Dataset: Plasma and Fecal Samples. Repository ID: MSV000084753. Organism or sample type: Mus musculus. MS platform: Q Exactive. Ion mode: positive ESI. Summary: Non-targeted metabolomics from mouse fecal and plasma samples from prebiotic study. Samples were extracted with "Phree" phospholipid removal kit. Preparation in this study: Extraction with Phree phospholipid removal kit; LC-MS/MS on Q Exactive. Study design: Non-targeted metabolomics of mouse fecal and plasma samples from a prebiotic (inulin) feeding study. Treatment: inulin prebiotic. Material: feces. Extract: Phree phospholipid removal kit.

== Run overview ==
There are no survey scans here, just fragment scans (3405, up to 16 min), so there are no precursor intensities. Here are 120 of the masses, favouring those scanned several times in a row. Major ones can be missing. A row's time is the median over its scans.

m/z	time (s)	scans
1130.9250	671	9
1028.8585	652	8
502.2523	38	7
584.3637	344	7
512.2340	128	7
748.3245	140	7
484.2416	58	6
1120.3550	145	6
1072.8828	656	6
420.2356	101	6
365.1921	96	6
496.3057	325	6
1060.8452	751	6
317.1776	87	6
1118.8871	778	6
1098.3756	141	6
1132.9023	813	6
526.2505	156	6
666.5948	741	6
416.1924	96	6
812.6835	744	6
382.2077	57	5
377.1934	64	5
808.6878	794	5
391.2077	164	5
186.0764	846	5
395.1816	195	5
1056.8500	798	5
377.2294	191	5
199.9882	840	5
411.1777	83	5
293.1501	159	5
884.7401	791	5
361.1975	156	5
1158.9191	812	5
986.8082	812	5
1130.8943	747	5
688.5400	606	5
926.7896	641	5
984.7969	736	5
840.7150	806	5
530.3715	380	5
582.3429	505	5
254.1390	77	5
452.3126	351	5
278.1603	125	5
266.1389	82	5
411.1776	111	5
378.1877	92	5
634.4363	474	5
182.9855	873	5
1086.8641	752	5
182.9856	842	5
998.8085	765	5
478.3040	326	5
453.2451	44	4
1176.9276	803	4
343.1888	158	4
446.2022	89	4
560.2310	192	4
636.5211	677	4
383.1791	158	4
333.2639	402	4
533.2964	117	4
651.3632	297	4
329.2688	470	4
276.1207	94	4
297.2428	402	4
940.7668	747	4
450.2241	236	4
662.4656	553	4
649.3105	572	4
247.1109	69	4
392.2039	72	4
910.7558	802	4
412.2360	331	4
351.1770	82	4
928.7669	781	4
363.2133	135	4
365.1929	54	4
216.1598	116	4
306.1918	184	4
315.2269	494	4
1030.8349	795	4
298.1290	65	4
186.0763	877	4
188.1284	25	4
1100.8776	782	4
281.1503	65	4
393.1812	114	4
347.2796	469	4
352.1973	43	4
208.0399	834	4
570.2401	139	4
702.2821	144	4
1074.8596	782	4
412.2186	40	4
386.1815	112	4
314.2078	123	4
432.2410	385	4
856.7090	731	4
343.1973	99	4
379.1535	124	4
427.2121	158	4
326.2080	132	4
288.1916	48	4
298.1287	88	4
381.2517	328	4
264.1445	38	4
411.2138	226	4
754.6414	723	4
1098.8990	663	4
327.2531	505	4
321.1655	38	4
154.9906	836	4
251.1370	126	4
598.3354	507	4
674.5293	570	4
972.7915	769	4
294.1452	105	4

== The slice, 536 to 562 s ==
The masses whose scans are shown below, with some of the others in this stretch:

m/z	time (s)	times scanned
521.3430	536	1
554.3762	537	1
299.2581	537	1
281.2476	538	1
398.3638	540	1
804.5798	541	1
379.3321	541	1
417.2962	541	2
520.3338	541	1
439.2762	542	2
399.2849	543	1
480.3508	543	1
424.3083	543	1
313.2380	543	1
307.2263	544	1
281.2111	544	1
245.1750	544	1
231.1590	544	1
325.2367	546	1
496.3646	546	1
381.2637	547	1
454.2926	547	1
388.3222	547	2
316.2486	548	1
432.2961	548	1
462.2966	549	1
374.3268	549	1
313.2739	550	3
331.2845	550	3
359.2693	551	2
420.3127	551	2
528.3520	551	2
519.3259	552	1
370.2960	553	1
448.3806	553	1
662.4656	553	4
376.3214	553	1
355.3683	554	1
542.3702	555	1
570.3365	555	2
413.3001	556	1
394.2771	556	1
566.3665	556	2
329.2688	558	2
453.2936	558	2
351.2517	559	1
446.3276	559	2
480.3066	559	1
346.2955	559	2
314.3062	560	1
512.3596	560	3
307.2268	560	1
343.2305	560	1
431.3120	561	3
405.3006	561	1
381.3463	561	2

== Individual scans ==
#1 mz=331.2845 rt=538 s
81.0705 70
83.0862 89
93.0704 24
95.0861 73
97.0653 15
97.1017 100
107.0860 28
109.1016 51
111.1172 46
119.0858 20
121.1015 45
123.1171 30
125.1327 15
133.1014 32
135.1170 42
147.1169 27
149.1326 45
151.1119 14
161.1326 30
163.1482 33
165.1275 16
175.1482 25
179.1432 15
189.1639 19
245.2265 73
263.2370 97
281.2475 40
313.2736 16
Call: Likely formula C19H38O4 ([M+H]+, ion C19H39O4+). (p = 0.99). Likely class: Fatty Acyls.
Possible structures for C19H38O4 [M+H]+ (probability): methyl 10,18-dihydroxyoctadecanoate, COC(=O)CCCCCCCCC(O)CCCCCCCCO: 17% | methyl 9,18-dihydroxyoctadecanoate, COC(=O)CCCCCCCC(O)CCCCCCCCCO: 16% | methyl 9,10-dihydroxyoctadecanoate, CCCCCCCCC(O)C(O)CCCCCCCC(=O)OC: 6% | none of these: 61%

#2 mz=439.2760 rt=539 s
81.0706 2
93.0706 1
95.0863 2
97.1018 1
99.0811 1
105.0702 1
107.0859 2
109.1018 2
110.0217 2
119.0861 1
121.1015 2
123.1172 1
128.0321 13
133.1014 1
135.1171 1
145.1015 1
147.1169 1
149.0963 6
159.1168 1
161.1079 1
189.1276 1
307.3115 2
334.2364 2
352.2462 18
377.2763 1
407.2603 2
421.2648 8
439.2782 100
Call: Likely formula C21H40N2O6 ([M+Na]+, ion C21H40N2NaO6+). (p = 0.98). Likely class: Carboxylic acids and derivatives.
Possible structures for C21H40N2O6 [M+Na]+ (probability): CCCCCCCCCCCCCC(O)CC(=O)NCC(=O)NC(CO)C(=O)O (in silico): 9% | CC(C)CCCCCCCCCCC(O)CC(=O)NCC(=O)NC(CO)C(=O)O (in silico): 7% | none of these: 84%

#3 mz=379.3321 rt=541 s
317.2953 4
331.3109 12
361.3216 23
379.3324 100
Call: The ion is C23H43N2O2+. (p = 1.00)

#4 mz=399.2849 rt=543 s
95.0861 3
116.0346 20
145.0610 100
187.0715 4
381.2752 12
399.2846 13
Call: The ion is C21H39N2O5+. (p = 0.92) Likely class: Carboxylic acids and derivatives.

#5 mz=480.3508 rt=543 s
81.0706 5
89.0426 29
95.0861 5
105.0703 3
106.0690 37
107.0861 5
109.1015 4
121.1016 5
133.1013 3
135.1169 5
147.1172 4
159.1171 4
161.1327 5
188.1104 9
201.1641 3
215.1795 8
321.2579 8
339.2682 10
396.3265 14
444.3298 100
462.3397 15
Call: Likely formula C28H49NO3S ([M+H]+, ion C28H50NO3S+). (p = 0.99) Likely class: Steroids and steroid derivatives.

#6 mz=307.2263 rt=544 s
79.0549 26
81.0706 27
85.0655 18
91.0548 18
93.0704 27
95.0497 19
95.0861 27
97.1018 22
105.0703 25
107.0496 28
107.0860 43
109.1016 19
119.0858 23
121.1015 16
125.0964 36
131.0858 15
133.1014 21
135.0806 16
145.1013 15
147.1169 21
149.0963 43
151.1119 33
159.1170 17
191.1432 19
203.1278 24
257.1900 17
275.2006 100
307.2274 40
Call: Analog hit: FA 18:3;O2 | [M+H-H2O]+ | delta +14.0157 | +CH2. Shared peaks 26, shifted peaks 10. Ion formula C19H31O3+. Most simply one more CH2 (methylated form or homolog), position undetermined. The scaffold is a hypothesis.

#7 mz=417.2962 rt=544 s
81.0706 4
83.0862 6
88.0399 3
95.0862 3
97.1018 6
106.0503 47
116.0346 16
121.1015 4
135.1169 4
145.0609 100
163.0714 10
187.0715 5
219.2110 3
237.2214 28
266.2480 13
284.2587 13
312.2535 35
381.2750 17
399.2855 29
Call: Likely formula C21H40N2O6 ([M+H]+, ion C21H41N2O6+). (p = 0.98). Likely class: Carboxylic acids and derivatives.
Possible structures for C21H40N2O6 [M+H]+ (probability): CCCCCCCCCCCCCC(O)CC(=O)NCC(=O)NC(CO)C(=O)O (in silico): 15% | CC(C)CCCCCCCCCCC(O)CC(=O)NCC(=O)NC(CO)C(=O)O (in silico): 6% | none of these: 79%

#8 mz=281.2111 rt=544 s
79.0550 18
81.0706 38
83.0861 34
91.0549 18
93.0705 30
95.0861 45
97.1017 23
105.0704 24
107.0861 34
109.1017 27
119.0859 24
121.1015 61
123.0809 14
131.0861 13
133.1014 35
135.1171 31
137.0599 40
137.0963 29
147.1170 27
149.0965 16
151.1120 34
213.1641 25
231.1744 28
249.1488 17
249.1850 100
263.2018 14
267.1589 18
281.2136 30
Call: The ion is C17H29O3+. (p = 1.00)

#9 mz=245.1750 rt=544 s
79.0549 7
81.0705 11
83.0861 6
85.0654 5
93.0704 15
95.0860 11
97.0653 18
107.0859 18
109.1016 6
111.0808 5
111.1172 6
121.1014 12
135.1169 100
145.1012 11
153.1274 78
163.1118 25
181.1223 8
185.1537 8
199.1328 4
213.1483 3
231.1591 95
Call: Likely formula C13H24O4 ([M+H]+, ion C13H25O4+). (p = 1.00). Likely class: Fatty Acyls.
Possible structures for C13H24O4 [M+H]+ (probability): Dimethyl undecanedioate, COC(=O)CCCCCCCCCC(=O)OC: 14% | 12-methoxy-12-oxododecanoic acid, COC(=O)CCCCCCCCCCC(=O)O: 4% | none of these: 82%

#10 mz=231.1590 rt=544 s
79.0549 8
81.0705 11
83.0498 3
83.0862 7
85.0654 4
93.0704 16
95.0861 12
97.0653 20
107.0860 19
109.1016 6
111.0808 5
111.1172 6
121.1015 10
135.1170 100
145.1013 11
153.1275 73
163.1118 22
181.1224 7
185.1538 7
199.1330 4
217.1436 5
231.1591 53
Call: The ion is C12H23O4+. (p = 1.00)

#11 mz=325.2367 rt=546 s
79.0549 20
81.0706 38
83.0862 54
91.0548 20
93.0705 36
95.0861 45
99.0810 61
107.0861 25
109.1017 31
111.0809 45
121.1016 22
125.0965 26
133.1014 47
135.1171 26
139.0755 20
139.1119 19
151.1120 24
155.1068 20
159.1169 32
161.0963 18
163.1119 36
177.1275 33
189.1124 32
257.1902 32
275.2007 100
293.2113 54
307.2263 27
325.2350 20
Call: The ion is C19H33O4+. (p = 1.00)

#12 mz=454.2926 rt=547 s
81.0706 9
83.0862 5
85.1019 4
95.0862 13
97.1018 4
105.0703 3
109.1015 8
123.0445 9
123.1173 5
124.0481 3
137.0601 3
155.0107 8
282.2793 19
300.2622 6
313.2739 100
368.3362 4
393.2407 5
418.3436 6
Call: [M+H]+ of LPE 16:0, C21H44NO7P (rule-based lipid annotation). The spectrum gives chain length, not branching or attachment site.

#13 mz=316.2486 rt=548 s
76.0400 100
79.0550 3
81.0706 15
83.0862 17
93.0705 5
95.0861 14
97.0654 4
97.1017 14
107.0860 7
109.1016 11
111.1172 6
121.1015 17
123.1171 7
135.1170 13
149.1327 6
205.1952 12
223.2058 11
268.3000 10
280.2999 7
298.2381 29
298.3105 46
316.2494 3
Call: The ion is C17H34NO4+. (p = 1.00) Likely class: Carboxylic acids and derivatives.

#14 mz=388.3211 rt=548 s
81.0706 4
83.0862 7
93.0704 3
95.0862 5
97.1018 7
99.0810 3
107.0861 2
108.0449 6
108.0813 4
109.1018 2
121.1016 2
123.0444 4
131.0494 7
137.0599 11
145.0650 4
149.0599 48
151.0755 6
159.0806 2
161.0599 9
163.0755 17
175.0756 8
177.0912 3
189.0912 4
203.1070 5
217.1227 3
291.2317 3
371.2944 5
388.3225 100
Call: The ion is C25H42NO2+. (p = 0.99)

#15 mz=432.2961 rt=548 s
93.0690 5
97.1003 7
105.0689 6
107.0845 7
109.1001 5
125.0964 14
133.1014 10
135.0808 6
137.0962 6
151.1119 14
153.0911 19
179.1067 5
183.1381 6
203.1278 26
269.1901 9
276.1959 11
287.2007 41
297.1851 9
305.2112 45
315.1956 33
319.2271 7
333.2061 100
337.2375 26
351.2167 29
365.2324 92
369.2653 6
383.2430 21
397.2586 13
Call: Likely formula C22H38O7 ([M+NH4]+, ion C22H42NO7+). (p = 0.95)

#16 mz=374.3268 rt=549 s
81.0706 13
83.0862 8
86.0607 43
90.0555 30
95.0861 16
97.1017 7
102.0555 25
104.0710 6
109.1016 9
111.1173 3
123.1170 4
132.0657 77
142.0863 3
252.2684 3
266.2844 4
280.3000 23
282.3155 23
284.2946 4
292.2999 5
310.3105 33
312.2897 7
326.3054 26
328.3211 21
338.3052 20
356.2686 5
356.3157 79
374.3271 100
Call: Likely formula C21H43NO4 ([M+H]+, ion C21H44NO4+). (p = 0.99). Likely class: Carboxylic acids and derivatives.
Possible structures for C21H43NO4 [M+H]+ (probability): CCCCCCCCCCCCCCCC(O)C(CO)NC(C)C(=O)O (in silico): 20% | none of these: 80%

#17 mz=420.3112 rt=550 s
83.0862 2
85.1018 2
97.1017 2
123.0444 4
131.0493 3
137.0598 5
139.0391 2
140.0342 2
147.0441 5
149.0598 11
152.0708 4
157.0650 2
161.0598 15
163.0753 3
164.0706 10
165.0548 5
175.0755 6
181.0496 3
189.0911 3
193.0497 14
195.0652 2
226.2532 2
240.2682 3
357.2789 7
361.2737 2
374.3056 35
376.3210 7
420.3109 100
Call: The ion is C25H42NO4+. (p = 0.99)

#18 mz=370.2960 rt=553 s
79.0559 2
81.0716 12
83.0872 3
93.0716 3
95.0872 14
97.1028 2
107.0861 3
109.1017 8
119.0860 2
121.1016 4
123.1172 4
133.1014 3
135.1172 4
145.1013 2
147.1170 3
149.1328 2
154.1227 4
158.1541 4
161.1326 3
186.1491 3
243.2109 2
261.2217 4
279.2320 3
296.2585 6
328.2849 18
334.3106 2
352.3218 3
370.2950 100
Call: The ion is C21H40NO4+. (p = 0.98)

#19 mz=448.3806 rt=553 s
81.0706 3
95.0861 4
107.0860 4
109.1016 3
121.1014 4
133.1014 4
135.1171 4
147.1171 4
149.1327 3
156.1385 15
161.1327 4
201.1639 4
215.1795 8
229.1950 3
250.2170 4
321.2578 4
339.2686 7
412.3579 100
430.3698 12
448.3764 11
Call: C28H49NO3, [M+H]+, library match (level 2). SMILES CC(C)CNC(=O)CCC(C)C1CCC2C3CCC4CC(O)CCC4(C)C3CC(O)C12C The spectrum does not separate it from Chenodeoxycholyl Isobutylamine (CC(C)CNC(=O)CCC(C)C1CCC2C3C(O)CC4CC(O)CCC4(C)C3CCC12C).

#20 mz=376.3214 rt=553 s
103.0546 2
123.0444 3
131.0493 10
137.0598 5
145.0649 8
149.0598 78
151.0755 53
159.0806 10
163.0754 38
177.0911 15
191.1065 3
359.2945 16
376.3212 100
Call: The ion is C24H42NO2+. (p = 1.00) Likely class: Carboxylic acids and derivatives.

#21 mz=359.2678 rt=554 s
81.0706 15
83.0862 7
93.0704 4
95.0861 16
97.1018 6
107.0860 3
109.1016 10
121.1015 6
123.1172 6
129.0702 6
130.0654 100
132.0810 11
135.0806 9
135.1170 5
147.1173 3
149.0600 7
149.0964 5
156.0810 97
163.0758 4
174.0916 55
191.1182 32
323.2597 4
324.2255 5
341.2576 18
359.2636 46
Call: Likely formula C22H34N2O2 ([M+H]+, ion C22H35N2O2+). (p = 0.95). Likely class: Indoles and derivatives.
Possible structures for C22H34N2O2 [M+H]+ (probability): CCCCCCCCCCC(=O)NC(CO)Cc1c[nH]c2ccccc12 (in silico): 21% | none of these: 79%

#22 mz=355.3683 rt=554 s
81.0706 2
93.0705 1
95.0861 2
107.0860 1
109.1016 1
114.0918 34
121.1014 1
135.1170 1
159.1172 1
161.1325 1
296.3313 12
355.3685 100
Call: [M+H]+ of C22H46N2O; probably CCCCCCCCCCCCCCCCNCCCCNC(C)=O or a near isomer. (p = 0.76) Likely class: Carboximidic acids and derivatives.

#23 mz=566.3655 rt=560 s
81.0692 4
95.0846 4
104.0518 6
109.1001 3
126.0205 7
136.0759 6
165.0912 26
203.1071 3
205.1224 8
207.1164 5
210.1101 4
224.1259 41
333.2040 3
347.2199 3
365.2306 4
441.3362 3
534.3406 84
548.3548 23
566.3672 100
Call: Losses from the precursor: H2O to 548.3548, CH4O to 534.3406. Candidate ion formulas, none certain: C29H53NNaO8+ 0.58. If right, neutral C29H53NO8, [M+Na]+. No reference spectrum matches.

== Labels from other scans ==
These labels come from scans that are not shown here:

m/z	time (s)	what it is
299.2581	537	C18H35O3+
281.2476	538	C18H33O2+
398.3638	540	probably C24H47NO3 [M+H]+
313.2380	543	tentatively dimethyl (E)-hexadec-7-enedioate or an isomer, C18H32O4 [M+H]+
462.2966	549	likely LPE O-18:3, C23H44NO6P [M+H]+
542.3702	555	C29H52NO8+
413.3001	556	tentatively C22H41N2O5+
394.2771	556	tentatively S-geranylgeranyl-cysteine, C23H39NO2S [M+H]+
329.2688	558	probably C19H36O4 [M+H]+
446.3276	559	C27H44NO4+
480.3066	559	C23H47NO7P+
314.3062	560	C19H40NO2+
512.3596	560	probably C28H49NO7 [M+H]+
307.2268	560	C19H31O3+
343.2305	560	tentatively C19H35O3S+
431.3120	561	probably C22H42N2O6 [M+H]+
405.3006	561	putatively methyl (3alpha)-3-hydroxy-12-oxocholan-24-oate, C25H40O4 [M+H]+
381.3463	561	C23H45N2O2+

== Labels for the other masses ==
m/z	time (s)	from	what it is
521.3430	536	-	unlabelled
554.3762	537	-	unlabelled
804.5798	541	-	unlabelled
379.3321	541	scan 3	C23H43N2O2+
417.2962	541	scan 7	probably C21H40N2O6 [M+H]+
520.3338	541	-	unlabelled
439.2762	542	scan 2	probably C21H40N2O6 [M+Na]+
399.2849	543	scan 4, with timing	probably [M+H-H2O]+ of the molecule that gives 417.2962 (C21H40N2O6)
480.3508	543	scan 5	probably C28H49NO3S [M+H]+
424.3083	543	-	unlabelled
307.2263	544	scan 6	C19H31O3+
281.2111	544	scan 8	C17H29O3+
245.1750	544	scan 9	probably C13H24O4 [M+H]+
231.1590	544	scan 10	C12H23O4+
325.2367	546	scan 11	C19H33O4+
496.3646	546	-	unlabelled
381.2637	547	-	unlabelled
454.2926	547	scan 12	LPE 16:0, C21H44NO7P [M+H]+
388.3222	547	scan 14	C25H42NO2+
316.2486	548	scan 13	C17H34NO4+
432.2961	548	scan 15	probably C22H38O7 [M+NH4]+
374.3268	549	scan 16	probably C21H43NO4 [M+H]+
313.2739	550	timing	probably [M+H-H2O]+ of the molecule that gives 331.2845 (C19H38O4)
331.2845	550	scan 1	probably C19H38O4 [M+H]+
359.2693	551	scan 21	probably C22H34N2O2 [M+H]+
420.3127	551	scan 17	C25H42NO4+
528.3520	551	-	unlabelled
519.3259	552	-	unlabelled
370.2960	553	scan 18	C21H40NO4+
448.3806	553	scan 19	putatively CC(C)CNC(=O)CCC(C)C1CCC2C3CCC4CC(O)CCC4(C)C3CC(O)C12C or an isomer, C28H49NO3 [M+H]+
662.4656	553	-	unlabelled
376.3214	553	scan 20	C24H42NO2+
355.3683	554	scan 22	likely CCCCCCCCCCCCCCCCNCCCCNC(C)=O or an isomer, C22H46N2O [M+H]+, usually a lab contaminant
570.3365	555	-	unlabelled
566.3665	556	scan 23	unlabelled
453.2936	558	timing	probably [M+Na]+ of the molecule that gives 431.3120 (C22H42N2O6)
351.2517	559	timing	probably [M+Na]+ of the molecule that gives 329.2688 (C19H36O4)
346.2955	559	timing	probably [M+NH4]+ of the molecule that gives 329.2688 (C19H36O4)

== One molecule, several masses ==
- At 541 s, 2 masses probably come from one molecule, C21H40N2O6: 417.2962 [M+H]+ and 399.2849 [M+H-H2O]+.
- At 550 s, 2 masses probably come from one molecule, C19H38O4: 331.2845 [M+H]+ and 313.2739 [M+H-H2O]+.
- At 558 s, 3 masses probably come from one molecule, C19H36O4: 329.2688 [M+H]+, 351.2517 [M+Na]+ and 346.2955 [M+NH4]+.
- At 561 s, 2 masses probably come from one molecule, C22H42N2O6: 431.3120 [M+H]+ and 453.2936 [M+Na]+.